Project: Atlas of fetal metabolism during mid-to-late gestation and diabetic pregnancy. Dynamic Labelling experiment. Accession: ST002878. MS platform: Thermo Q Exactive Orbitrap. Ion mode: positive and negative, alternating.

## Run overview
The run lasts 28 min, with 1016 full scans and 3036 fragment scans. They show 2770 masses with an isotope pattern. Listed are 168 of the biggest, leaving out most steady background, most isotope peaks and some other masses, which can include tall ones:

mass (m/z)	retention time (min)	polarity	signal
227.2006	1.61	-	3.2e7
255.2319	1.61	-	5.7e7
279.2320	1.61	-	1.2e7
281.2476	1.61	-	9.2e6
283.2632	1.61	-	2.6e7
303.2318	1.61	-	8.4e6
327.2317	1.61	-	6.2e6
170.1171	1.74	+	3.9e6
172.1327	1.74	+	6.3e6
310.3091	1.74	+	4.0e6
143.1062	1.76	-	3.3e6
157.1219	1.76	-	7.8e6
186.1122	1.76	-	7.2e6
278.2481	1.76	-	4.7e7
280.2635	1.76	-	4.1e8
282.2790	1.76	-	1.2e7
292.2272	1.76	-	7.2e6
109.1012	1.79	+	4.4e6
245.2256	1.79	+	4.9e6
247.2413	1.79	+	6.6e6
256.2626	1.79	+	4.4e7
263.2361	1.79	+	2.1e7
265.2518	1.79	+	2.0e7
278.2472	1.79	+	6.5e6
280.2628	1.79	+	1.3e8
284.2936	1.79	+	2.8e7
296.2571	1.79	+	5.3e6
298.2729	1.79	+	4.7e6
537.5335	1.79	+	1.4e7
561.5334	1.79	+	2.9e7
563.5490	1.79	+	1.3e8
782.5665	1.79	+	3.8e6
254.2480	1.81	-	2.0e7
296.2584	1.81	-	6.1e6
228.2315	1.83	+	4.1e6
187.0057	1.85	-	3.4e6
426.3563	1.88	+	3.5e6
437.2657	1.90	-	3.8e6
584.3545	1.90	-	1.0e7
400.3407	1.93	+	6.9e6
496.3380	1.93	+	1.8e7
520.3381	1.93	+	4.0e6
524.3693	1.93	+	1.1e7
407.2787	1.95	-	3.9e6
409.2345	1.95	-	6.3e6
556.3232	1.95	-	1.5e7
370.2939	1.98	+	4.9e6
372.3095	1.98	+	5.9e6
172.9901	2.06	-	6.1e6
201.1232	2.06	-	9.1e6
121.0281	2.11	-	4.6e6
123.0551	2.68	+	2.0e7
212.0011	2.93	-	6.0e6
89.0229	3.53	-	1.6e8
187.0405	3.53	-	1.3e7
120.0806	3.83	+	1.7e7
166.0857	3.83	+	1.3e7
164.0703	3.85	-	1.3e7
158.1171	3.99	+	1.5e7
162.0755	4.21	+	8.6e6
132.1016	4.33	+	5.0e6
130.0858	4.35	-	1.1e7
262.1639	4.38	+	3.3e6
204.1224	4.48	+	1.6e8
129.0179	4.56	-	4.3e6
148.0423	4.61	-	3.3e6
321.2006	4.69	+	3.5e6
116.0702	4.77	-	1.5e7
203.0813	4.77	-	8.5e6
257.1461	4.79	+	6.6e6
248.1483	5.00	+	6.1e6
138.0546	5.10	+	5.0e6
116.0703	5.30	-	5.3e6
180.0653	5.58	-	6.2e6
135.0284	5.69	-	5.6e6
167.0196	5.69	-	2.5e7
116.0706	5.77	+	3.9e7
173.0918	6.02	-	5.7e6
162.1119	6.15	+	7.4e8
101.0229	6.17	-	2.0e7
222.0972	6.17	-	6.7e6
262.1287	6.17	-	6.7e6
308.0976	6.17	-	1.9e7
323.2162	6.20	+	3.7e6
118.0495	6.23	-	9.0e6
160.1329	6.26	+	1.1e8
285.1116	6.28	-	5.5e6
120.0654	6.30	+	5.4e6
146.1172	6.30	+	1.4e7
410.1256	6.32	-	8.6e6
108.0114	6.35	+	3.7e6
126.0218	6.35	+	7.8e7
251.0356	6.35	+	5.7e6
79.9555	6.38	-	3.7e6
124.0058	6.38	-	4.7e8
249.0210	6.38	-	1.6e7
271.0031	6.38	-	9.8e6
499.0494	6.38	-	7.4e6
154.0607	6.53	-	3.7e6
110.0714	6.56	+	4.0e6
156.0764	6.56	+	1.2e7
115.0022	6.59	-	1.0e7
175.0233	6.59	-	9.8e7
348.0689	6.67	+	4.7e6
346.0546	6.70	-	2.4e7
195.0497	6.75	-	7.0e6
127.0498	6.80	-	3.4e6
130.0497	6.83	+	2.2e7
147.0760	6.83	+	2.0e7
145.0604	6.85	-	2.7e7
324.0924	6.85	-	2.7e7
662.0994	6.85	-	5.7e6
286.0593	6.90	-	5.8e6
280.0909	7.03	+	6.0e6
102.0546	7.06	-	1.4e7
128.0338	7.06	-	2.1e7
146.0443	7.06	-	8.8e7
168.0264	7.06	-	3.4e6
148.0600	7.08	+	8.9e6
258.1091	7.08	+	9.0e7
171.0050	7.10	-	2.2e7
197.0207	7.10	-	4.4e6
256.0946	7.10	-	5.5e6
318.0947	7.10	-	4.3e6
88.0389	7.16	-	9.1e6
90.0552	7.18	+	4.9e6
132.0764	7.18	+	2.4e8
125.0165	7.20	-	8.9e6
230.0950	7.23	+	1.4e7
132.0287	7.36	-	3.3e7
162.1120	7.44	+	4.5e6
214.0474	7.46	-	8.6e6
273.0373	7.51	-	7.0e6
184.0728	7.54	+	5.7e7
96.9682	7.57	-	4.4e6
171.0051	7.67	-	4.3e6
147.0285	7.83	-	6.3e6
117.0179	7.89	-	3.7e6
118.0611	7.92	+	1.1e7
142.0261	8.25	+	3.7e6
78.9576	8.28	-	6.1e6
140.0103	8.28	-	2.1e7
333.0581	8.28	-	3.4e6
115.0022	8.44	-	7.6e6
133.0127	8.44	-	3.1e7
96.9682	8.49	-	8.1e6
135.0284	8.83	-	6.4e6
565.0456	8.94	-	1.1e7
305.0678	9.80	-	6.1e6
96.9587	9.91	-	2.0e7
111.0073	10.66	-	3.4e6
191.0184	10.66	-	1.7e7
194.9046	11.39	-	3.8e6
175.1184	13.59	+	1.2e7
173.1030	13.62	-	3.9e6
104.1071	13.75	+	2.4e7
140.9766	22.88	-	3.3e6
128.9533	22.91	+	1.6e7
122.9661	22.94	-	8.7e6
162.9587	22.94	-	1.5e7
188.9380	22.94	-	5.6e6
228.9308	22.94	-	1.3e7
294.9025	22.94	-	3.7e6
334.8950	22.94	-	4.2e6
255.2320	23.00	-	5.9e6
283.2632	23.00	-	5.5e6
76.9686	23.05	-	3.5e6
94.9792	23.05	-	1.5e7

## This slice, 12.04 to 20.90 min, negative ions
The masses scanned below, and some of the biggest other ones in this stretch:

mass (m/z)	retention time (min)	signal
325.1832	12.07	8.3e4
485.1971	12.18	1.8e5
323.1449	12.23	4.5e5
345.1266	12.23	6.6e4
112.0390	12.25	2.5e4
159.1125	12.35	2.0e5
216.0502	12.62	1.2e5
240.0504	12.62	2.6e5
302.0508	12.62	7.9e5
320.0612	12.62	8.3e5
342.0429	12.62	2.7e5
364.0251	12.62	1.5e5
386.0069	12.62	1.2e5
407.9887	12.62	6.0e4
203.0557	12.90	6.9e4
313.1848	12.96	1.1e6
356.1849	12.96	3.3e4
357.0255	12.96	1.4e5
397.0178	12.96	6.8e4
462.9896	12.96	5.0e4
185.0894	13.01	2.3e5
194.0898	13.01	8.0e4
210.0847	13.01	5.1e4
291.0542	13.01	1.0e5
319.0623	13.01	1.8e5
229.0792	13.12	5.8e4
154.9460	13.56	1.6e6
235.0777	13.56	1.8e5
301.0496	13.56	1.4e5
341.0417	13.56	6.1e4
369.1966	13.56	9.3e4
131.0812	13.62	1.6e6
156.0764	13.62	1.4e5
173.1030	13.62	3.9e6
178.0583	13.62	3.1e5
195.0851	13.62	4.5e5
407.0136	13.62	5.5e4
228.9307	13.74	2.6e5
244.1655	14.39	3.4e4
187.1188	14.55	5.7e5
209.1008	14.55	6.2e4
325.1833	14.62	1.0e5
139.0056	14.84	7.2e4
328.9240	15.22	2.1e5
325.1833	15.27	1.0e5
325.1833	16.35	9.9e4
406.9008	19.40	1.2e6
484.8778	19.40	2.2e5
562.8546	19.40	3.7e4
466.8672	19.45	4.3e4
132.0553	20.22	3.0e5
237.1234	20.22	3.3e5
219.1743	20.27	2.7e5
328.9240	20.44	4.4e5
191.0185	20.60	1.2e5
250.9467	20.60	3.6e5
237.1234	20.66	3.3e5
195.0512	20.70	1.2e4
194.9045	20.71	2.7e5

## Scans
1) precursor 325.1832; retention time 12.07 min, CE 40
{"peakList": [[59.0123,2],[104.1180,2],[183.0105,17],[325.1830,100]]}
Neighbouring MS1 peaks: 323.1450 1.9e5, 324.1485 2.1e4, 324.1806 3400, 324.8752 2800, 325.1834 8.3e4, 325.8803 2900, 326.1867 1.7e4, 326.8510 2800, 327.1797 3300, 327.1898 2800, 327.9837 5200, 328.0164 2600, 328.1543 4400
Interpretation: Ion formula probably C18H29O3S-.

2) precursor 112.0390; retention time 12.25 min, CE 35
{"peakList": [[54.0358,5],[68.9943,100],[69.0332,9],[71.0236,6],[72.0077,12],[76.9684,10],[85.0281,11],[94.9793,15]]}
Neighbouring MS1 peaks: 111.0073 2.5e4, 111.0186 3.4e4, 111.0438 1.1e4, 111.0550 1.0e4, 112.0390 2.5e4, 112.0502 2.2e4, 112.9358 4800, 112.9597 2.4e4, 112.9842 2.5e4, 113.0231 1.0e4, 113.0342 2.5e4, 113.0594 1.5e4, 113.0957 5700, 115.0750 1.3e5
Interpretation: No annotation. The spectrum may be mixed.

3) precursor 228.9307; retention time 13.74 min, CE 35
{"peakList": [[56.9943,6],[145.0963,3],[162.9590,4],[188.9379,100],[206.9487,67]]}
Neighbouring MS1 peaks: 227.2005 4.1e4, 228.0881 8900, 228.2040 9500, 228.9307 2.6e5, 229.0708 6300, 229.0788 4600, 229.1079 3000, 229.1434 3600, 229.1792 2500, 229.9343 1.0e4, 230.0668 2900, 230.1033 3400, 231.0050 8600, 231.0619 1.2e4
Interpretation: Likely inorganic or metal-containing ion. (p = 0.80)

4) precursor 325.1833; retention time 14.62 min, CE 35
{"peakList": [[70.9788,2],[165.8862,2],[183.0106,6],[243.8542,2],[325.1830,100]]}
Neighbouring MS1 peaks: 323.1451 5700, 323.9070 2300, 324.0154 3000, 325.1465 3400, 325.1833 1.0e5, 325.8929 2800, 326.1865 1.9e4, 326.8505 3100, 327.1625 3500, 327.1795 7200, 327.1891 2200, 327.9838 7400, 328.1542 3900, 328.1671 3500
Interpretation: Ion formula probably C18H29O3S-.

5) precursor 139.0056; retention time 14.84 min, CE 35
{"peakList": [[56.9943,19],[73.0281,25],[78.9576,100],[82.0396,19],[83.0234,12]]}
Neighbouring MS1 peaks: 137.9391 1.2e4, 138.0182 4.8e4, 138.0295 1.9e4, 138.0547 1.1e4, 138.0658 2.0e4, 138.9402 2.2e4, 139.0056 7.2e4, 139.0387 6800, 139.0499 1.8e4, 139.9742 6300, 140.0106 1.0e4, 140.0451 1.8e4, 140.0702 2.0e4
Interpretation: Likely inorganic or metal-containing ion. A better scan would help confirm this. (p = 0.78) The spectrum may be mixed.

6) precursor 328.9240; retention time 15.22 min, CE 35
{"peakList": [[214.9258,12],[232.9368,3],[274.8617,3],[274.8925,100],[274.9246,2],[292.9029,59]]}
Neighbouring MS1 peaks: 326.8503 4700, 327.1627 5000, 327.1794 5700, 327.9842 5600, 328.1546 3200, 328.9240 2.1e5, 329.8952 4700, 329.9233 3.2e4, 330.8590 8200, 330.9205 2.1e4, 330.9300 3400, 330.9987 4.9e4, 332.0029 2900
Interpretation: Likely inorganic or metal-containing ion. (p = 0.80)

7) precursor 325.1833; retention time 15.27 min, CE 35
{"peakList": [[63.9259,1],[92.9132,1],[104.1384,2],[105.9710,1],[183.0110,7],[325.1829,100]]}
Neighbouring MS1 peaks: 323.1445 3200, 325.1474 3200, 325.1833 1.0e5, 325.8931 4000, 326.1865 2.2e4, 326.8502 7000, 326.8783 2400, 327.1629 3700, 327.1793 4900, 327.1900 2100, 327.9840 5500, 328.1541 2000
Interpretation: Ion formula probably C18H29O3S-. (p = 0.54).
Peak assignments: 325.1829: C18H29O3S- precursor; 183.0110: C8H7O3S-

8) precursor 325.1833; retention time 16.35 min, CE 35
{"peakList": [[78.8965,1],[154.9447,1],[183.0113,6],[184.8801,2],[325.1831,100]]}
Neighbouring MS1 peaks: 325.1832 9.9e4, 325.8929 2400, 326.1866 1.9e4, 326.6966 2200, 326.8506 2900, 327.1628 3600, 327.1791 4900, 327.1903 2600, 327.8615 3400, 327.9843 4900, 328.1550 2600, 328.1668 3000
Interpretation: Ion C18H29O3S-, likely [M-H]- of C18H30O3S; structure open. (p = 0.77).
Peak assignments: 325.1831: C18H29O3S- precursor; 183.0113: C8H7O3S-

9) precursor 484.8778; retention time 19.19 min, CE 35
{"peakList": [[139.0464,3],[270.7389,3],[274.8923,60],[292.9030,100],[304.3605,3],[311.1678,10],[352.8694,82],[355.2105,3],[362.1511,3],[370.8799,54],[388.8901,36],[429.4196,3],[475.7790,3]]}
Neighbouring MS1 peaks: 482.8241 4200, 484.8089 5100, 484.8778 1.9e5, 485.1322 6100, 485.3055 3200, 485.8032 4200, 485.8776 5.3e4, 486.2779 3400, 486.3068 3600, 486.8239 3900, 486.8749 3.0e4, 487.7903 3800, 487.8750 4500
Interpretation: Likely inorganic or metal-containing ion. (p = 0.80)

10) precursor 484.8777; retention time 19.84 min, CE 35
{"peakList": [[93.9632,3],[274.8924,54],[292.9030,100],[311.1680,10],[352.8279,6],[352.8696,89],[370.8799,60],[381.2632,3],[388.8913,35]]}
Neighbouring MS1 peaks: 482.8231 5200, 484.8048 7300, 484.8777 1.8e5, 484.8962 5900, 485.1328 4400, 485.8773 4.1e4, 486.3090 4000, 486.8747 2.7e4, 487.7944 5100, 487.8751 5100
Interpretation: Likely inorganic or metal-containing ion. (p = 0.80)

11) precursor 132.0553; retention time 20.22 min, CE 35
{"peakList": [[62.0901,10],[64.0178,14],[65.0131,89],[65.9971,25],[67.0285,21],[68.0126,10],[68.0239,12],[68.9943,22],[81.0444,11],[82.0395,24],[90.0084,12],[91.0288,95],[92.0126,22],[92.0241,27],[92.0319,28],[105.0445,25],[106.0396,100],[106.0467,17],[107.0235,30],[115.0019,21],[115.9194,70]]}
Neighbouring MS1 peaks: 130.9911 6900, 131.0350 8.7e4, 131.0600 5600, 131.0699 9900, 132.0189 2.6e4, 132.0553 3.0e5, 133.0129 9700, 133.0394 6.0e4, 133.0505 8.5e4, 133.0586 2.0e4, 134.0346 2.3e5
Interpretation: Losses from the precursor: HCN to 105.0445, C3H6 to 90.0084.

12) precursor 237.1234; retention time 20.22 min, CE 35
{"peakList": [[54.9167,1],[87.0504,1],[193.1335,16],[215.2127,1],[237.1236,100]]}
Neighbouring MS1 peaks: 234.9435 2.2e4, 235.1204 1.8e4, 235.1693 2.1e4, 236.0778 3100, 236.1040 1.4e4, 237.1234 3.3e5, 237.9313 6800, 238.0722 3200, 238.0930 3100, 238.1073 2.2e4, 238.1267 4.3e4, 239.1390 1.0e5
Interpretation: Ion formula probably C12H17N2O3-. A better scan would help confirm this. (p = 0.82).
Peak assignments: 237.1236: C12H17N2O3- precursor; 193.1335: C11H17N2O-

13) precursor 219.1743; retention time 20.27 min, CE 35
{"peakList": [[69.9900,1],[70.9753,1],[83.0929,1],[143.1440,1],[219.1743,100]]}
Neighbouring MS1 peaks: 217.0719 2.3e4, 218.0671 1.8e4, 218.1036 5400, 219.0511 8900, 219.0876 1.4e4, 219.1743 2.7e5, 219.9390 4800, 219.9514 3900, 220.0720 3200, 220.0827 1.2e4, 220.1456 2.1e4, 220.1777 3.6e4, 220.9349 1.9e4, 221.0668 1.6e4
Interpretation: The ion is C15H23O-.

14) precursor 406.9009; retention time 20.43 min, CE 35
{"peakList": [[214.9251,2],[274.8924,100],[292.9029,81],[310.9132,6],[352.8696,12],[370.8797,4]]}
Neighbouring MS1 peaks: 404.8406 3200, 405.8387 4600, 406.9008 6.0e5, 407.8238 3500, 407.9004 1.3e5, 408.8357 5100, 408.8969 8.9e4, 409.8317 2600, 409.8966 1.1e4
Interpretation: Likely inorganic or metal-containing ion. (p = 0.80)

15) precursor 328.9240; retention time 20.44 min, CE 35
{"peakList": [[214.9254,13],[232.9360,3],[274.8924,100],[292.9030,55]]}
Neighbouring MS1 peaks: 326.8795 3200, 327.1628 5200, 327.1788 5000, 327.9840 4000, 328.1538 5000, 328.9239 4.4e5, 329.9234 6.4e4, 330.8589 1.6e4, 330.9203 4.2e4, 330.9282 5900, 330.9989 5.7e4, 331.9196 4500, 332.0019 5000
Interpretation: Likely inorganic or metal-containing ion. (p = 0.80)

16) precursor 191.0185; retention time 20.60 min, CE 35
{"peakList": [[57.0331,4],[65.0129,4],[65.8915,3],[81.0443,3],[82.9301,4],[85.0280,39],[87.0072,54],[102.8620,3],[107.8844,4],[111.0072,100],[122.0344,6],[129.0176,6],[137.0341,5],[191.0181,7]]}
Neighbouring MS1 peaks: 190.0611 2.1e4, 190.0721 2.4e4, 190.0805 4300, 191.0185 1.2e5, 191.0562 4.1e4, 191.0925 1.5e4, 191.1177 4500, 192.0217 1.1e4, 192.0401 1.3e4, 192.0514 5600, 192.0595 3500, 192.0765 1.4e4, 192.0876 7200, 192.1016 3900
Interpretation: The ion is C6H7O7-. A better scan would help confirm this. Some main peaks are unassigned, so the spectrum may be mixed.

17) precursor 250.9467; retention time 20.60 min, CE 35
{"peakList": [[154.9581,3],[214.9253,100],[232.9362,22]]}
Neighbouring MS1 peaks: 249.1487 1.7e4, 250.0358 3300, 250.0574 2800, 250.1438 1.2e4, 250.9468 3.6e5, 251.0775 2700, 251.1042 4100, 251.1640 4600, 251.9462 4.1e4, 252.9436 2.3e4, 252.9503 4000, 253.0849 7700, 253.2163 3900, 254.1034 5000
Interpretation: Likely inorganic or metal-containing ion. (p = 0.80)

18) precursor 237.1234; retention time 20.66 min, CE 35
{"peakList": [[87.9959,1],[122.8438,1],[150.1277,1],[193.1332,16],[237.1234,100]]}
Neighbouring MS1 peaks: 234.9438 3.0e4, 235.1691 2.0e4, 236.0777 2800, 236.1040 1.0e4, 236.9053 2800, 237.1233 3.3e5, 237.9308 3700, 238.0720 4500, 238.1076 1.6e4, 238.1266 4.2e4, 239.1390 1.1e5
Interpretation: Ion formula probably C12H17N2O3-. A better scan would help confirm this.

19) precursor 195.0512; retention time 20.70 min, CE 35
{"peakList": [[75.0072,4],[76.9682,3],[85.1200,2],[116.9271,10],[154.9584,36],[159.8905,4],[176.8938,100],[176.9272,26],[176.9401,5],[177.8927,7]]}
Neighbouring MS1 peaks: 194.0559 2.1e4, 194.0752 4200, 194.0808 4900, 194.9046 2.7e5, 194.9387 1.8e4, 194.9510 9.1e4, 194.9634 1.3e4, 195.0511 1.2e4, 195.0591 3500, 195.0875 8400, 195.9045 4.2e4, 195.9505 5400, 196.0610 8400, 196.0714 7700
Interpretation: Likely inorganic or metal-containing ion. (p = 0.80) The spectrum may be mixed.

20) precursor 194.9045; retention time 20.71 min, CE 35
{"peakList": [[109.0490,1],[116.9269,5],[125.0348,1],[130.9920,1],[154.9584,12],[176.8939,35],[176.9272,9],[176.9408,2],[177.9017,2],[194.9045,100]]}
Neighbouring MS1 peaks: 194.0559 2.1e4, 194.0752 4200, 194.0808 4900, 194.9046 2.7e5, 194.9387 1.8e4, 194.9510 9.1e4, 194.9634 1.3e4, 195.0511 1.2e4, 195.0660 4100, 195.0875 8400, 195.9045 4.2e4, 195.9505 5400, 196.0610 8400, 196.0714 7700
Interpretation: Likely inorganic or metal-containing ion. (p = 0.80)

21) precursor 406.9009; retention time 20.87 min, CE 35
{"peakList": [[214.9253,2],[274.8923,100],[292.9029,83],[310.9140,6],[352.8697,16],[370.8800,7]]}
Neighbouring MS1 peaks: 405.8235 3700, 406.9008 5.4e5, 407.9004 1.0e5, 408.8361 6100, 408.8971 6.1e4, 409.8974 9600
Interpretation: Likely inorganic or metal-containing ion. (p = 0.80)

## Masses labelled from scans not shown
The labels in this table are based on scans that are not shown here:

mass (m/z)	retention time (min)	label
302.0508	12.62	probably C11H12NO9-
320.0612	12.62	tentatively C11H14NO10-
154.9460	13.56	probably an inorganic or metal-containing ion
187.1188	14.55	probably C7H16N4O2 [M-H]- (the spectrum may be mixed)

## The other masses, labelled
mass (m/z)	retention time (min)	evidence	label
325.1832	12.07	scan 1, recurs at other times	tentatively C18H29O3S- (perhaps background, or a peak's tail)
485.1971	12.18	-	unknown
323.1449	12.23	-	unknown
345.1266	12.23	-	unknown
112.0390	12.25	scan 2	unknown
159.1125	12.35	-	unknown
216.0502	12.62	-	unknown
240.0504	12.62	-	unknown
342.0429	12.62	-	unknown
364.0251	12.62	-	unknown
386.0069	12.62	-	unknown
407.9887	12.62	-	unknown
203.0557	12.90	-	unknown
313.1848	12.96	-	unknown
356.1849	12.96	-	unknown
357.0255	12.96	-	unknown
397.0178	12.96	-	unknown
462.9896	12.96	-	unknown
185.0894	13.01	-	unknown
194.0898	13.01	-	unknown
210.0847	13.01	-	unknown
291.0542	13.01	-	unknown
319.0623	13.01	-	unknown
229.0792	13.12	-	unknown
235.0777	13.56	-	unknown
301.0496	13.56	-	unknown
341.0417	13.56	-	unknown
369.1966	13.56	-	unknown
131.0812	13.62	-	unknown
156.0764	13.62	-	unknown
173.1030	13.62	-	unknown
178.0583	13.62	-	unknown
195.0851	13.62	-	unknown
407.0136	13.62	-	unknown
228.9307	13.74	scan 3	probably an inorganic or metal-containing ion
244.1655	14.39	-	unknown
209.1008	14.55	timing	probably [M+Na-2H]- of the molecule that gives 187.1188 (C7H16N4O2)
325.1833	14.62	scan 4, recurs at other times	tentatively C18H29O3S- (perhaps background, or a peak's tail)
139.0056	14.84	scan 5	probably an inorganic or metal-containing ion
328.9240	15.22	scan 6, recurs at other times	probably an inorganic or metal-containing ion (perhaps background, or a peak's tail)
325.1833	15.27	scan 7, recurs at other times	tentatively C18H29O3S- (perhaps background, or a peak's tail)
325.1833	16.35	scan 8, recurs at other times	probably C18H30O3S [M-H]- (perhaps background, or a peak's tail)
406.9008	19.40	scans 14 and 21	probably an inorganic or metal-containing ion
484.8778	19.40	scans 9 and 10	probably an inorganic or metal-containing ion
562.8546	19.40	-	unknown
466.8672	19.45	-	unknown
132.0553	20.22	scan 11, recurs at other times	unknown (perhaps background, or a peak's tail)
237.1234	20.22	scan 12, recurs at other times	tentatively C12H17N2O3- (perhaps background, or a peak's tail)
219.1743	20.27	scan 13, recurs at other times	probably C15H23O- (perhaps background, or a peak's tail)
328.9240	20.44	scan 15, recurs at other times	probably an inorganic or metal-containing ion (perhaps background, or a peak's tail)
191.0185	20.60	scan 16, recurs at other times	probably C6H7O7- (the spectrum may be mixed) (perhaps background, or a peak's tail)
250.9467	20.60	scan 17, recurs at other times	probably an inorganic or metal-containing ion (perhaps background, or a peak's tail)
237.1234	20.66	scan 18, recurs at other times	tentatively C12H17N2O3- (perhaps background, or a peak's tail)
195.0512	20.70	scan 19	probably an inorganic or metal-containing ion
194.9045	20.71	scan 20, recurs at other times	probably an inorganic or metal-containing ion (perhaps background, or a peak's tail)

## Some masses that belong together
- At 14.55 min, 2 masses probably come from one molecule, C7H16N4O2: 187.1188 [M-H]- and 209.1008 [M+Na-2H]-.